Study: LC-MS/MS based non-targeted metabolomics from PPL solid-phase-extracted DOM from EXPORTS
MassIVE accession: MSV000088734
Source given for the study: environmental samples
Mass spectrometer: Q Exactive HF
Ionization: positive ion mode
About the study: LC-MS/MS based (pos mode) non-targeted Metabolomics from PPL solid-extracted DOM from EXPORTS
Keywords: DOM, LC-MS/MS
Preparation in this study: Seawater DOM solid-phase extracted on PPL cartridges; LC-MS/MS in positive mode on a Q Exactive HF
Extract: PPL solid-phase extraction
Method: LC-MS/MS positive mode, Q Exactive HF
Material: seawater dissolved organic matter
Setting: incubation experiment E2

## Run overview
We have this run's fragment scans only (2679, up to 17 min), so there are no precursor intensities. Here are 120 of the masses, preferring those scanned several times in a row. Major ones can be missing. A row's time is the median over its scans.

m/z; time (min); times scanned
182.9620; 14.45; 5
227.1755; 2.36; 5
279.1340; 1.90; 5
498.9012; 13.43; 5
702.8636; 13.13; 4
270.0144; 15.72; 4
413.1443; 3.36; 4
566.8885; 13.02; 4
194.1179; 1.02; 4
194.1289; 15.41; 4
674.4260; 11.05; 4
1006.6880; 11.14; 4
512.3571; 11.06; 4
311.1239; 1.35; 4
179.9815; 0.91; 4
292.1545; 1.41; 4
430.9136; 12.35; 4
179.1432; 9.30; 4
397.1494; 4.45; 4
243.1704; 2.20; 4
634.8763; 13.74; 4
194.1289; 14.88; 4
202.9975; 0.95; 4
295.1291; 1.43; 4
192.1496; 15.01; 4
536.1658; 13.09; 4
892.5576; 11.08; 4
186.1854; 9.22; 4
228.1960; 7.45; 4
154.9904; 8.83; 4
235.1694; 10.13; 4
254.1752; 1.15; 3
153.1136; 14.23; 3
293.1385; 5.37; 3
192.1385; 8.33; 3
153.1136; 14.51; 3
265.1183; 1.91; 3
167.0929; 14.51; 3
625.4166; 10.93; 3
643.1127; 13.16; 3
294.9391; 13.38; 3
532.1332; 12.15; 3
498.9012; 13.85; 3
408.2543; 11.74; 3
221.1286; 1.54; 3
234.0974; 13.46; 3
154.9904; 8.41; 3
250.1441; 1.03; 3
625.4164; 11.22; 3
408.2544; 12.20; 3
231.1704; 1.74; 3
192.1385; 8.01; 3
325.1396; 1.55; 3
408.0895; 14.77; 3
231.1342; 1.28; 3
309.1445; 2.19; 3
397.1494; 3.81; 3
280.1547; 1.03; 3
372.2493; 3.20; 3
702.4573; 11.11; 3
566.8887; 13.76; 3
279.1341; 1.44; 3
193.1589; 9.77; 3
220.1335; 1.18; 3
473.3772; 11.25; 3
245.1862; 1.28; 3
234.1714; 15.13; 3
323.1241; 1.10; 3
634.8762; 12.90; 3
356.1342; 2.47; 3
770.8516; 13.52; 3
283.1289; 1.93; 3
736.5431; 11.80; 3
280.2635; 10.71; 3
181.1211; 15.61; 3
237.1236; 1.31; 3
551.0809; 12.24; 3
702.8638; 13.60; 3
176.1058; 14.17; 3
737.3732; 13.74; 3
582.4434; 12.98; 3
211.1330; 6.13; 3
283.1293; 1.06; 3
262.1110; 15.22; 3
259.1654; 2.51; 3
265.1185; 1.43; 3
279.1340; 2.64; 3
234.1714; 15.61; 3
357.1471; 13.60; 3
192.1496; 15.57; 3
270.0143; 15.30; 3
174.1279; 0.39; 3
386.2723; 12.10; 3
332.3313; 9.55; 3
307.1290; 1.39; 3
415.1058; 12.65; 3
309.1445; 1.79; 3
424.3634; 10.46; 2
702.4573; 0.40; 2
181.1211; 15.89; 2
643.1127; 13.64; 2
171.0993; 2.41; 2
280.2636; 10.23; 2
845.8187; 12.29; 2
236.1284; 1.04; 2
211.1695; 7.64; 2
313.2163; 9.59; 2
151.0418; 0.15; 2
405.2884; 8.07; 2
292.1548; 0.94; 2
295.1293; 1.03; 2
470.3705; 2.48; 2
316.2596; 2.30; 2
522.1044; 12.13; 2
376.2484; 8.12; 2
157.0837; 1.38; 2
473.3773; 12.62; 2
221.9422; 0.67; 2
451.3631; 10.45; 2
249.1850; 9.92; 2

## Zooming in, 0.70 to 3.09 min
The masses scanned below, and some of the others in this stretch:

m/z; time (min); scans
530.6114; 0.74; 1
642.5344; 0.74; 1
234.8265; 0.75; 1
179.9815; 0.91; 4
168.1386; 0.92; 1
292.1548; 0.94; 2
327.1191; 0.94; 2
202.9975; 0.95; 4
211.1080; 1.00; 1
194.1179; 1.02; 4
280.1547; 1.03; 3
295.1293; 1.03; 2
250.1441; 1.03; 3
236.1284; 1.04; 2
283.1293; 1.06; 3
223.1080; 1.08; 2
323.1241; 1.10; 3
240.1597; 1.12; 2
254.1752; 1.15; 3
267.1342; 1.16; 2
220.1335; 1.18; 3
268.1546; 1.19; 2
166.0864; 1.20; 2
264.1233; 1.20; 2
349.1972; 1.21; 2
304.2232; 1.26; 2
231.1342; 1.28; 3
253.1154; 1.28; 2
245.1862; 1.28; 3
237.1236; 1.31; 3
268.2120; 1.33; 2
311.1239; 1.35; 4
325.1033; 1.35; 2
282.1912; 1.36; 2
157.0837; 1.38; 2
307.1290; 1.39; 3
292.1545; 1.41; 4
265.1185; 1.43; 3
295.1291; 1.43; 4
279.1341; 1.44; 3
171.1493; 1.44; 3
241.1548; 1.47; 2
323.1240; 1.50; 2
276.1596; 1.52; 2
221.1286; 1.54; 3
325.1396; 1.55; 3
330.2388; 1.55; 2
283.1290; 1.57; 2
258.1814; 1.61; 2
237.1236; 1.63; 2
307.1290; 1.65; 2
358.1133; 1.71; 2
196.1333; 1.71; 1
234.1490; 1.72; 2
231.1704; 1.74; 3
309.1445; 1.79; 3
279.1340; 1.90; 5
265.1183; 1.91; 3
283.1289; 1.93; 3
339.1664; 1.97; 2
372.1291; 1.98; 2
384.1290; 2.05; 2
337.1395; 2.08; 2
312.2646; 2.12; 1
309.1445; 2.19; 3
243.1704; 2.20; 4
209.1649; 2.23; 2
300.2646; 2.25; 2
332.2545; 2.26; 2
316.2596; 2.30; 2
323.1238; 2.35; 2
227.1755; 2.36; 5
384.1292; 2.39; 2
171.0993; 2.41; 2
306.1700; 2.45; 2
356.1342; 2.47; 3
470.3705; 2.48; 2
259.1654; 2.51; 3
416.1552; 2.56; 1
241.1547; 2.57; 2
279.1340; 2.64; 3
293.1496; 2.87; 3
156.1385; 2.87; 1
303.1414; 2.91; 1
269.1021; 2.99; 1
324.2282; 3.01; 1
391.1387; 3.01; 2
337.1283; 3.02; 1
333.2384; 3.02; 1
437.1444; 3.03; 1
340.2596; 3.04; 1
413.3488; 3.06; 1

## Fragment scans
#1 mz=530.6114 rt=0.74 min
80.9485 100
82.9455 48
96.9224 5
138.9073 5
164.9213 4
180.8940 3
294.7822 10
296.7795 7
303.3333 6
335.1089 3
Likely inorganic or metal-containing ion. (p = 0.80)

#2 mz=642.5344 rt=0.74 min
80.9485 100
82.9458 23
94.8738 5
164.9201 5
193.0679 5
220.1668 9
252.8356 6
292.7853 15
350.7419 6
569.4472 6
Likely inorganic or metal-containing ion. (p = 0.80)

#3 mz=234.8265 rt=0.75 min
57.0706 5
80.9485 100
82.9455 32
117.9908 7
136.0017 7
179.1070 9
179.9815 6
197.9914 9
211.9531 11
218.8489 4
Likely inorganic or metal-containing ion. (p = 0.80)

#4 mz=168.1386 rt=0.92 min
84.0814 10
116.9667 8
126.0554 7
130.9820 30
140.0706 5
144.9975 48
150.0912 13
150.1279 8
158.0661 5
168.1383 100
Ion C10H18NO+, likely [M+H]+ of C10H17NO; structure open.

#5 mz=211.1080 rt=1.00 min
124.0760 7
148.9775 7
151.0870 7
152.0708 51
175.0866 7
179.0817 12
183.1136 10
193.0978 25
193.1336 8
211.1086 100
Ion formula probably C10H15N2O3+. (p = 0.84).
Peak formulas, by exact mass:
  m/z 124.0760 C7H10NO+ (loss of C3H5NO2)
  m/z 151.0870 C8H11N2O+ (loss of C2H4O2)
  m/z 152.0708 C8H10NO2+ (loss of C2H5NO)
  m/z 175.0866 C10H11N2O+ (loss of 2 H2O)
  m/z 179.0817 C9H11N2O2+ (loss of CH4O)
  m/z 183.1136 C9H15N2O2+ (loss of CO)
  m/z 193.0978 C10H13N2O2+ (loss of H2O)
  m/z 211.1086 C10H15N2O3+ precursor

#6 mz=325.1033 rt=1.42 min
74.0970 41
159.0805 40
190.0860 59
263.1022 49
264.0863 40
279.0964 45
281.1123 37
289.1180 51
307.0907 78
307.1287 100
Ion formula probably C14H17N2O7+. This scan alone may not settle the call.

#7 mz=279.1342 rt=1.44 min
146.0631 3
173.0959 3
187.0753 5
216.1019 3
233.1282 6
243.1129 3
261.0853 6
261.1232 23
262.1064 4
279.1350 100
Ion formula probably C14H19N2O4+. (p = 0.80).
Peak formulas, by exact mass:
  m/z 173.0959 C12H13O+
  m/z 187.0753 C12H11O2+ (loss of C2H8N2O2)
  m/z 216.1019 C13H14NO2+ (loss of CH5NO2)
  m/z 243.1129 C14H15N2O2+ (loss of 2 H2O)
  m/z 279.1350 C14H19N2O4+ precursor

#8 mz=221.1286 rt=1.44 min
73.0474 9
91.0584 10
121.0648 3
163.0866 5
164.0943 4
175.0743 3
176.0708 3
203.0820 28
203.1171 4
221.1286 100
Ion formula probably C12H17N2O2+.

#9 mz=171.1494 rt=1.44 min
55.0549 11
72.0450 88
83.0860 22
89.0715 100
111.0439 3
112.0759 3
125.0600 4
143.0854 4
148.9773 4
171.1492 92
Ion C9H19N2O+, likely [M+H]+ of C9H18N2O; structure open. (p = 0.89).
Possible structures for C9H18N2O [M+H]+ (probability):
  3-Cyclohexyl-1,1-dimethylurea, CN(C)C(=O)NC1CCCCC1, p=14%
  other, p=86%
Peak formulas, by exact mass:
  m/z 55.0549 C4H7+
  m/z 72.0450 C3H6NO+ (loss of C6H13N)
  m/z 83.0860 C6H11+ (loss of C3H8N2O)
  m/z 89.0715 C3H9N2O+ (loss of C6H10)
  m/z 171.1492 C9H19N2O+ precursor

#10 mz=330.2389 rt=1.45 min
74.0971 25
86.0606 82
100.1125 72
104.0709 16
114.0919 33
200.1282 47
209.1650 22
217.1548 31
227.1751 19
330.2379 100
Small ions: 114.0919 C6H12NO+, 104.0709 C4H10NO2+, 100.1125 C6H14N+, 86.0606 C4H8NO+, 74.0971 C4H12N+.

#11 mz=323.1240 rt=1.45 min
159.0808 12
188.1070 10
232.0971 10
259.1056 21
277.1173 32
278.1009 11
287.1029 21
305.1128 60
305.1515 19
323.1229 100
Losses from the precursor: 2 H2O to 287.1029. Small ions: 159.0808 C11H11O+.

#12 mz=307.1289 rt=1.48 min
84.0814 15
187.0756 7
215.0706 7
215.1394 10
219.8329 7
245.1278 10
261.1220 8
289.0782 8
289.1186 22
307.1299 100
Ion C15H19N2O5+, likely [M+H]+ of C15H18N2O5; structure open. (p = 0.71).
Peak formulas, by exact mass:
  m/z 84.0814 C5H10N+
  m/z 187.0756 C12H11O2+
  m/z 215.0706 C13H11O3+ (loss of C2H8N2O2)
  m/z 289.1186 C15H17N2O4+ (loss of H2O)
  m/z 307.1299 C15H19N2O5+ precursor

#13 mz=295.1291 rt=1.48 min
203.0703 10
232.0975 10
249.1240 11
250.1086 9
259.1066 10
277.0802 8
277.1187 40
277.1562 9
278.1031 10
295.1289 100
Ion C14H19N2O5+, likely [M+H]+ of C14H18N2O5; structure open. (p = 0.83).
Peak formulas, by exact mass:
  m/z 203.0703 C12H11O3+ (loss of C2H8N2O2)
  m/z 232.0975 C13H14NO3+ (loss of CH5NO2)
  m/z 249.1240 C13H17N2O3+ (loss of CH2O2)
  m/z 250.1086 C13H16NO4+ (loss of CH3NO)
  m/z 277.1187 C14H17N2O4+ (loss of H2O)
  m/z 278.1031 C14H16NO5+ (loss of NH3)
  m/z 295.1289 C14H19N2O5+ precursor

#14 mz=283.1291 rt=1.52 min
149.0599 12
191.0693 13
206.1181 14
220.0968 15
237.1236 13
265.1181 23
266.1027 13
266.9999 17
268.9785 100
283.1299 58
Composition C13H19N2O5+; not identified further. This ion alone may not settle the call.

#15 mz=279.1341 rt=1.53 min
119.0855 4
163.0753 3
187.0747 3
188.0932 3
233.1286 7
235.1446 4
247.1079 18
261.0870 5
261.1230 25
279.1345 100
Ion formula probably C14H19N2O4+. (p = 0.76).
Peak formulas, by exact mass:
  m/z 119.0855 C9H11+
  m/z 163.0753 C10H11O2+
  m/z 188.0932 C8H14NO4+ (loss of C6H5N)
  m/z 233.1286 C13H17N2O2+ (loss of CH2O2)
  m/z 235.1446 C13H19N2O2+ (loss of CO2)
  m/z 247.1079 C13H15N2O3+ (loss of CH4O)
  m/z 279.1345 C14H19N2O4+ precursor

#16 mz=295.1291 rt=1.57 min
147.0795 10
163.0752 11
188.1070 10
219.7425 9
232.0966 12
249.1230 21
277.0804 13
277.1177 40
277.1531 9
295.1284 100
Ion formula probably C14H19N2O5+.

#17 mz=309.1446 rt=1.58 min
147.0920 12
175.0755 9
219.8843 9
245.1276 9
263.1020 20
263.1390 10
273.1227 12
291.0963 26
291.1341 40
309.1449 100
Ion C15H21N2O5+, likely [M+H]+ of C15H20N2O5; structure open. (p = 0.80).
Peak formulas, by exact mass:
  m/z 147.0920 C9H11N2+
  m/z 175.0755 C11H11O2+
  m/z 263.1390 C14H19N2O3+ (loss of CH2O2)
  m/z 291.1341 C15H19N2O4+ (loss of H2O)
  m/z 309.1449 C15H21N2O5+ precursor

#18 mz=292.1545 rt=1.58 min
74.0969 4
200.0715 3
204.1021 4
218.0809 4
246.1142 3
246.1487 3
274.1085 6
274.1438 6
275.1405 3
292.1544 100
Composition C16H22NO4+; not identified further. (p = 0.94).
Possible structures for C16H21NO4 [M+H]+ (probability):
  diethyl 2-[(2,4-dimethylanilino)methylidene]propanedioate, CCOC(=O)C(=CNc1ccc(C)cc1C)C(=O)OCC, p=5%
  diethyl 2-[(2,3-dimethylanilino)methylidene]propanedioate, CCOC(=O)C(=CNc1cccc(C)c1C)C(=O)OCC, p=5%
  CCOC(=O)C(=Cc1ccc(N(C)C)cc1)C(=O)OCC, p=3%
  other, p=87%
Peak formulas, by exact mass:
  m/z 74.0969 C4H12N+
  m/z 204.1021 C12H14NO2+ (loss of C4H8O2)
  m/z 246.1142 C14H16NO3+ (loss of C2H6O)
  m/z 274.1438 C16H20NO3+ (loss of H2O)
  m/z 292.1544 C16H22NO4+ precursor

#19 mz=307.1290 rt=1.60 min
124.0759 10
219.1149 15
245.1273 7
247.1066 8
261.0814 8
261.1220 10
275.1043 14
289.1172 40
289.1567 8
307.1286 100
Composition C15H19N2O5+; not identified further. This scan alone may not settle the call.

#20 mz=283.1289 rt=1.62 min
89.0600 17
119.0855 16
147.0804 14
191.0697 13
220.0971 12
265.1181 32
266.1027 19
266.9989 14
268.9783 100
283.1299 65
Ion formula probably C13H19N2O5+.

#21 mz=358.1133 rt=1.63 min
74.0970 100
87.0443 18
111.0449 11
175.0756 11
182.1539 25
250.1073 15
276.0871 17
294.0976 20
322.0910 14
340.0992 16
Ion formula probably C15H20NO9+. (p = 0.73).
Peak formulas, by exact mass:
  m/z 74.0970 C4H12N+
  m/z 87.0443 C4H7O2+
  m/z 111.0449 C6H7O2+
  m/z 175.0756 C11H11O2+
  m/z 276.0871 C14H14NO5+
  m/z 294.0976 C14H16NO6+ (loss of CH2O2 + H2O)

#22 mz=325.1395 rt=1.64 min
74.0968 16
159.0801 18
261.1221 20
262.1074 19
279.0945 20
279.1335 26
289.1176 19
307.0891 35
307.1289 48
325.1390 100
Composition C15H21N2O6+; not identified further. This scan alone may not settle the call. (p = 0.95).
Peak formulas, by exact mass:
  m/z 74.0968 C4H12N+
  m/z 159.0801 C11H11O+
  m/z 262.1074 C14H16NO4+ (loss of CH5NO2)
  m/z 325.1390 C15H21N2O6+ precursor

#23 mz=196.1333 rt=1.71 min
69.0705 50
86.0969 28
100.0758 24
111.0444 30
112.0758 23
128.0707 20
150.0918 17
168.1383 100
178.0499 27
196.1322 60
Losses from the precursor: CO to 168.1383, C2H6O to 150.0918, C5H8 to 128.0707. Small ions: 150.0918 C9H12NO+, 128.0707 C6H10NO2+, 112.0758 C6H10NO+, 111.0444 C6H7O2+, 100.0758 C5H10NO+, 86.0969 C5H12N+, 69.0705 C5H9+.

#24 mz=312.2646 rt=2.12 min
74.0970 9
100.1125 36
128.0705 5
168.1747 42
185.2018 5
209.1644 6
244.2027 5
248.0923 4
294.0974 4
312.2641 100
Ion formula probably C17H34N3O2+. (p = 0.82).
Peak formulas, by exact mass:
  m/z 74.0970 C4H12N+
  m/z 100.1125 C6H14N+
  m/z 128.0705 C6H10NO2+
  m/z 168.1747 C11H22N+
  m/z 185.2018 C11H25N2+
  m/z 244.2027 C12H26N3O2+ (loss of C5H8)
  m/z 312.2641 C17H34N3O2+ precursor

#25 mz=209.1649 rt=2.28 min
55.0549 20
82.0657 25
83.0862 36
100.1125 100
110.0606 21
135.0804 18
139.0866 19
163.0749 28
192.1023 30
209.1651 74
Composition C12H21N2O+; not identified further. This scan alone may not settle the call. (p = 0.94).
Peak formulas, by exact mass:
  m/z 55.0549 C4H7+
  m/z 82.0657 C5H8N+
  m/z 83.0862 C6H11+
  m/z 100.1125 C6H14N+
  m/z 110.0606 C6H8NO+ (loss of C6H13N)
  m/z 135.0804 C9H11O+ (loss of C3H10N2)
  m/z 139.0866 C7H11N2O+ (loss of C5H10)
  m/z 209.1651 C12H21N2O+ precursor

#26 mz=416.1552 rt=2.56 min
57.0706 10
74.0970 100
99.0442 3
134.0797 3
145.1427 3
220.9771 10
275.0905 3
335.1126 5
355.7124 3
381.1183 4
Ion formula probably C18H26NO10+. This ion alone may not settle the call. (p = 0.76).
Peak formulas, by exact mass:
  m/z 57.0706 C4H9+
  m/z 381.1183 C18H21O9+ (loss of H2O + NH3)

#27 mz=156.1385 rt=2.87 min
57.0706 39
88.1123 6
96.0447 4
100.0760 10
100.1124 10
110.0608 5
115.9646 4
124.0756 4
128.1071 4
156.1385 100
Ion C9H18NO+, likely [M+H]+ of C9H17NO; structure open. (p = 0.86).
Possible structures for C9H17NO [M+H]+ (probability):
  3-methyl-N-(2-methylpropyl)but-2-enamide, CC(C)=CC(=O)NCC(C)C, p=6%
  N-(2-methylpropyl)pent-4-enamide, C=CCCC(=O)NCC(C)C, p=4%
  other, p=90%
Peak formulas, by exact mass:
  m/z 57.0706 C4H9+ (loss of C5H9NO)
  m/z 88.1123 C5H14N+ (loss of C4H4O)
  m/z 100.0760 C5H10NO+ (loss of C4H8)
  m/z 100.1124 C6H14N+ (loss of C3H4O)
  m/z 128.1071 C7H14NO+ (loss of C2H4)
  m/z 156.1385 C9H18NO+ precursor

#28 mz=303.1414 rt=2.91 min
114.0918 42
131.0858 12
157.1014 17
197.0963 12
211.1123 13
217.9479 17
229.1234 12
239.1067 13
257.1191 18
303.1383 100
Reads as calcium adduct ion (CaC12H27N2O2S+). (p = 0.51)

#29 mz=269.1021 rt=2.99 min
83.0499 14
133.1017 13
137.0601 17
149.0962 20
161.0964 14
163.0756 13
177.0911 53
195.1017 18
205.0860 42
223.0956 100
Ion C13H17O6+, likely [M+H]+ of C13H16O6; structure open. (p = 0.85).
Peak formulas, by exact mass:
  m/z 83.0499 C5H7O+
  m/z 133.1017 C10H13+
  m/z 137.0601 C8H9O2+
  m/z 149.0962 C10H13O+
  m/z 161.0964 C11H13O+
  m/z 163.0756 C10H11O2+
  m/z 177.0911 C11H13O2+ (loss of C2H4O4)
  m/z 195.1017 C11H15O3+ (loss of C2H2O3)
  m/z 205.0860 C12H13O3+ (loss of CH2O2 + H2O)

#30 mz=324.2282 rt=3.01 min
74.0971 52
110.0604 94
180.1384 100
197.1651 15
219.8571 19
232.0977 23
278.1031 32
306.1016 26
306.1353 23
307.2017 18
Ion formula probably C17H30N3O3+. (p = 0.77).
Peak formulas, by exact mass:
  m/z 74.0971 C4H12N+
  m/z 110.0604 C6H8NO+
  m/z 180.1384 C11H18NO+
  m/z 197.1651 C11H21N2O+

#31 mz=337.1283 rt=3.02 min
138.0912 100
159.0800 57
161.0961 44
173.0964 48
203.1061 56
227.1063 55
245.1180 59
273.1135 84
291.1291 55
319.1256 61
Ion C17H21O7+, likely [M+H]+ of C17H20O7; structure open. (p = 0.89).
Peak formulas, by exact mass:
  m/z 159.0800 C11H11O+
  m/z 161.0961 C11H13O+
  m/z 173.0964 C12H13O+
  m/z 245.1180 C15H17O3+ (loss of C2H4O4)
  m/z 273.1135 C16H17O4+ (loss of CH2O2 + H2O)

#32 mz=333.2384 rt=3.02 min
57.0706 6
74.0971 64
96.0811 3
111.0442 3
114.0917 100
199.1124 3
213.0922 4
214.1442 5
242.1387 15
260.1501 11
Ion C16H33N2O5+, likely [M+NH4]+ of C16H29NO5; structure open. This scan alone may not settle the call. (p = 0.81).
Peak formulas, by exact mass:
  m/z 57.0706 C4H9+
  m/z 74.0971 C4H12N+
  m/z 114.0917 C6H12NO+
  m/z 214.1442 C11H20NO3+
  m/z 260.1501 C12H22NO5+ (loss of C4H11N)

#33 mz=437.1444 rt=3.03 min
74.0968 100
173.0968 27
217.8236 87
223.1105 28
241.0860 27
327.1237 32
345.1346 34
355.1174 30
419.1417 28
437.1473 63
Ion formula probably C21H25O10+. This scan alone may not settle the call.

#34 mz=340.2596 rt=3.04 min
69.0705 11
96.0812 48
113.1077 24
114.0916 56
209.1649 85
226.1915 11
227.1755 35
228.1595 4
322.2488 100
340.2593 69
Composition C18H34N3O3+; not identified further. (p = 0.99). Likely class: Lactams.
Peak formulas, by exact mass:
  m/z 69.0705 C5H9+
  m/z 96.0812 C6H10N+
  m/z 113.1077 C6H13N2+
  m/z 114.0916 C6H12NO+
  m/z 209.1649 C12H21N2O+
  m/z 226.1915 C12H24N3O+
  m/z 227.1755 C12H23N2O2+
  m/z 340.2593 C18H34N3O3+ precursor

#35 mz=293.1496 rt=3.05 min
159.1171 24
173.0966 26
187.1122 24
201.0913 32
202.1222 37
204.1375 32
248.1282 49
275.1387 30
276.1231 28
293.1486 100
Losses from the precursor: NH3 to 276.1231, CH3NO to 248.1282. Small ions: 159.1171 C12H15+.

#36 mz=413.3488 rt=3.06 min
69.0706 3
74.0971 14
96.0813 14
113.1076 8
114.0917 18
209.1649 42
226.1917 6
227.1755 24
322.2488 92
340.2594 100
Small ions: 114.0917 C6H12NO+, 113.1076 C6H13N2+, 96.0813 C6H10N+, 74.0971 C4H12N+.

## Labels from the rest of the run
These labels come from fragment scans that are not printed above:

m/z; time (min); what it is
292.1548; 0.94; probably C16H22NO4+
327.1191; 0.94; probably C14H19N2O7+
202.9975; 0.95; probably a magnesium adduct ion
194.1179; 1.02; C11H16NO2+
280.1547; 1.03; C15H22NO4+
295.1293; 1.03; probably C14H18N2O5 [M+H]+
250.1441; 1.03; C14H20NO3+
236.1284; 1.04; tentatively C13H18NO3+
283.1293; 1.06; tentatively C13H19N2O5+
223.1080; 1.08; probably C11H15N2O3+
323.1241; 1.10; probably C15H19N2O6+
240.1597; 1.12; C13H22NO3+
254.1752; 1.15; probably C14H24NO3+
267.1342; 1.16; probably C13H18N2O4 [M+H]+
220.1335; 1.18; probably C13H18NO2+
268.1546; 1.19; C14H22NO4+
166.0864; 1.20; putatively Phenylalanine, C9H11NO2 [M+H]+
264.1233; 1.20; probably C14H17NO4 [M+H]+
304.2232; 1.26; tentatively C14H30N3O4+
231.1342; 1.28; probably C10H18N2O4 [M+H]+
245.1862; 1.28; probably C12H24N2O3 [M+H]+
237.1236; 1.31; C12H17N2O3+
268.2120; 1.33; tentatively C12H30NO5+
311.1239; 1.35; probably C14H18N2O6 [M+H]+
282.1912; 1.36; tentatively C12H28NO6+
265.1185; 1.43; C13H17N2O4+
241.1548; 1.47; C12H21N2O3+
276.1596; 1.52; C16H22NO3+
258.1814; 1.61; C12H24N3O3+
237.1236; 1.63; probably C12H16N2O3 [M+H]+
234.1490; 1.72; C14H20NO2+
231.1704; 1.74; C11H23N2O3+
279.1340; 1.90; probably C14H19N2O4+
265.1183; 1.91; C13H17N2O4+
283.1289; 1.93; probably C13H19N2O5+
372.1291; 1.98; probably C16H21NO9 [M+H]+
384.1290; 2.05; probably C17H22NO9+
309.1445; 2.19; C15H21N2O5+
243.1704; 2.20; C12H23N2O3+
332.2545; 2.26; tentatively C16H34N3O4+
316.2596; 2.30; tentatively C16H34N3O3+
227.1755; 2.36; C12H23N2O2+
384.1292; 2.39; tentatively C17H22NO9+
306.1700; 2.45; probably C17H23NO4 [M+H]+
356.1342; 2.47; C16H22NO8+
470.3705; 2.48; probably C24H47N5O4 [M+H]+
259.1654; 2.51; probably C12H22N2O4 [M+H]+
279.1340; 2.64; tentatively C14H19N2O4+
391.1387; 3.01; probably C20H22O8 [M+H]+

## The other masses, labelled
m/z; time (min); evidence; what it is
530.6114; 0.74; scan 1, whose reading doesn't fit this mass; unlabelled
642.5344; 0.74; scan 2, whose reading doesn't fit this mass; unlabelled
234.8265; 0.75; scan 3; probably an inorganic or metal-containing ion
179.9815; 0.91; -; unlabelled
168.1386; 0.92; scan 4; probably C10H17NO [M+H]+
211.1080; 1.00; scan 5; tentatively C10H15N2O3+
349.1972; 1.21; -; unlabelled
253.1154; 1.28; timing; probably [M+Na]+ of the molecule that gives 231.1342 (C10H18N2O4)
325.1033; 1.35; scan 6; tentatively C14H17N2O7+
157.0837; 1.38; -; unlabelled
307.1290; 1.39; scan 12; probably C15H18N2O5 [M+H]+
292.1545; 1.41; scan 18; C16H22NO4+
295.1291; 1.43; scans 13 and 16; probably C14H18N2O5 [M+H]+
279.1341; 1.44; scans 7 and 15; tentatively C14H19N2O4+
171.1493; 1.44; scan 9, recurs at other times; probably C9H18N2O [M+H]+ (perhaps background, or a peak's tail)
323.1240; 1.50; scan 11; unlabelled
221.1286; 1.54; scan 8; tentatively C12H17N2O2+
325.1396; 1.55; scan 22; probably C15H21N2O6+
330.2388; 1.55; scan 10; unlabelled
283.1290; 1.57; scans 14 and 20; probably C13H19N2O5+
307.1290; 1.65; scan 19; probably C15H19N2O5+
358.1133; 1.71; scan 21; tentatively C15H20NO9+
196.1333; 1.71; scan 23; unlabelled
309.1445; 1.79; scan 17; probably C15H20N2O5 [M+H]+
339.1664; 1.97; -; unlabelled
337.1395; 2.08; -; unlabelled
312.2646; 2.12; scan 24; tentatively C17H34N3O2+
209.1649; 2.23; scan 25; probably C12H21N2O+
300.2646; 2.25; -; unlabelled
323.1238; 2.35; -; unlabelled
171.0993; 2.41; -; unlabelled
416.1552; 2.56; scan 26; tentatively C18H26NO10+
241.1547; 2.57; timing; probably [M+H-H2O]+ of the molecule that gives 259.1654 (C12H22N2O4)
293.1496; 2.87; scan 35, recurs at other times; unlabelled (perhaps background, or a peak's tail)
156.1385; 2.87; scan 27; probably C9H17NO [M+H]+
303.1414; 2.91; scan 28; probably a calcium adduct ion
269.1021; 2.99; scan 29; probably C13H16O6 [M+H]+
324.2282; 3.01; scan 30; tentatively C17H30N3O3+
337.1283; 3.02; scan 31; probably C17H20O7 [M+H]+
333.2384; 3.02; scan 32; probably C16H29NO5 [M+NH4]+
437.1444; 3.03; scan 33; tentatively C21H25O10+
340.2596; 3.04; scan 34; C18H34N3O3+
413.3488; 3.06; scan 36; unlabelled

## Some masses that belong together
- At 1.28 min, 2 masses probably come from one molecule, C10H18N2O4: 231.1342 [M+H]+ and 253.1154 [M+Na]+.
- At 2.51 min, 2 masses probably come from one molecule, C12H22N2O4: 259.1654 [M+H]+ and 241.1547 [M+H-H2O]+.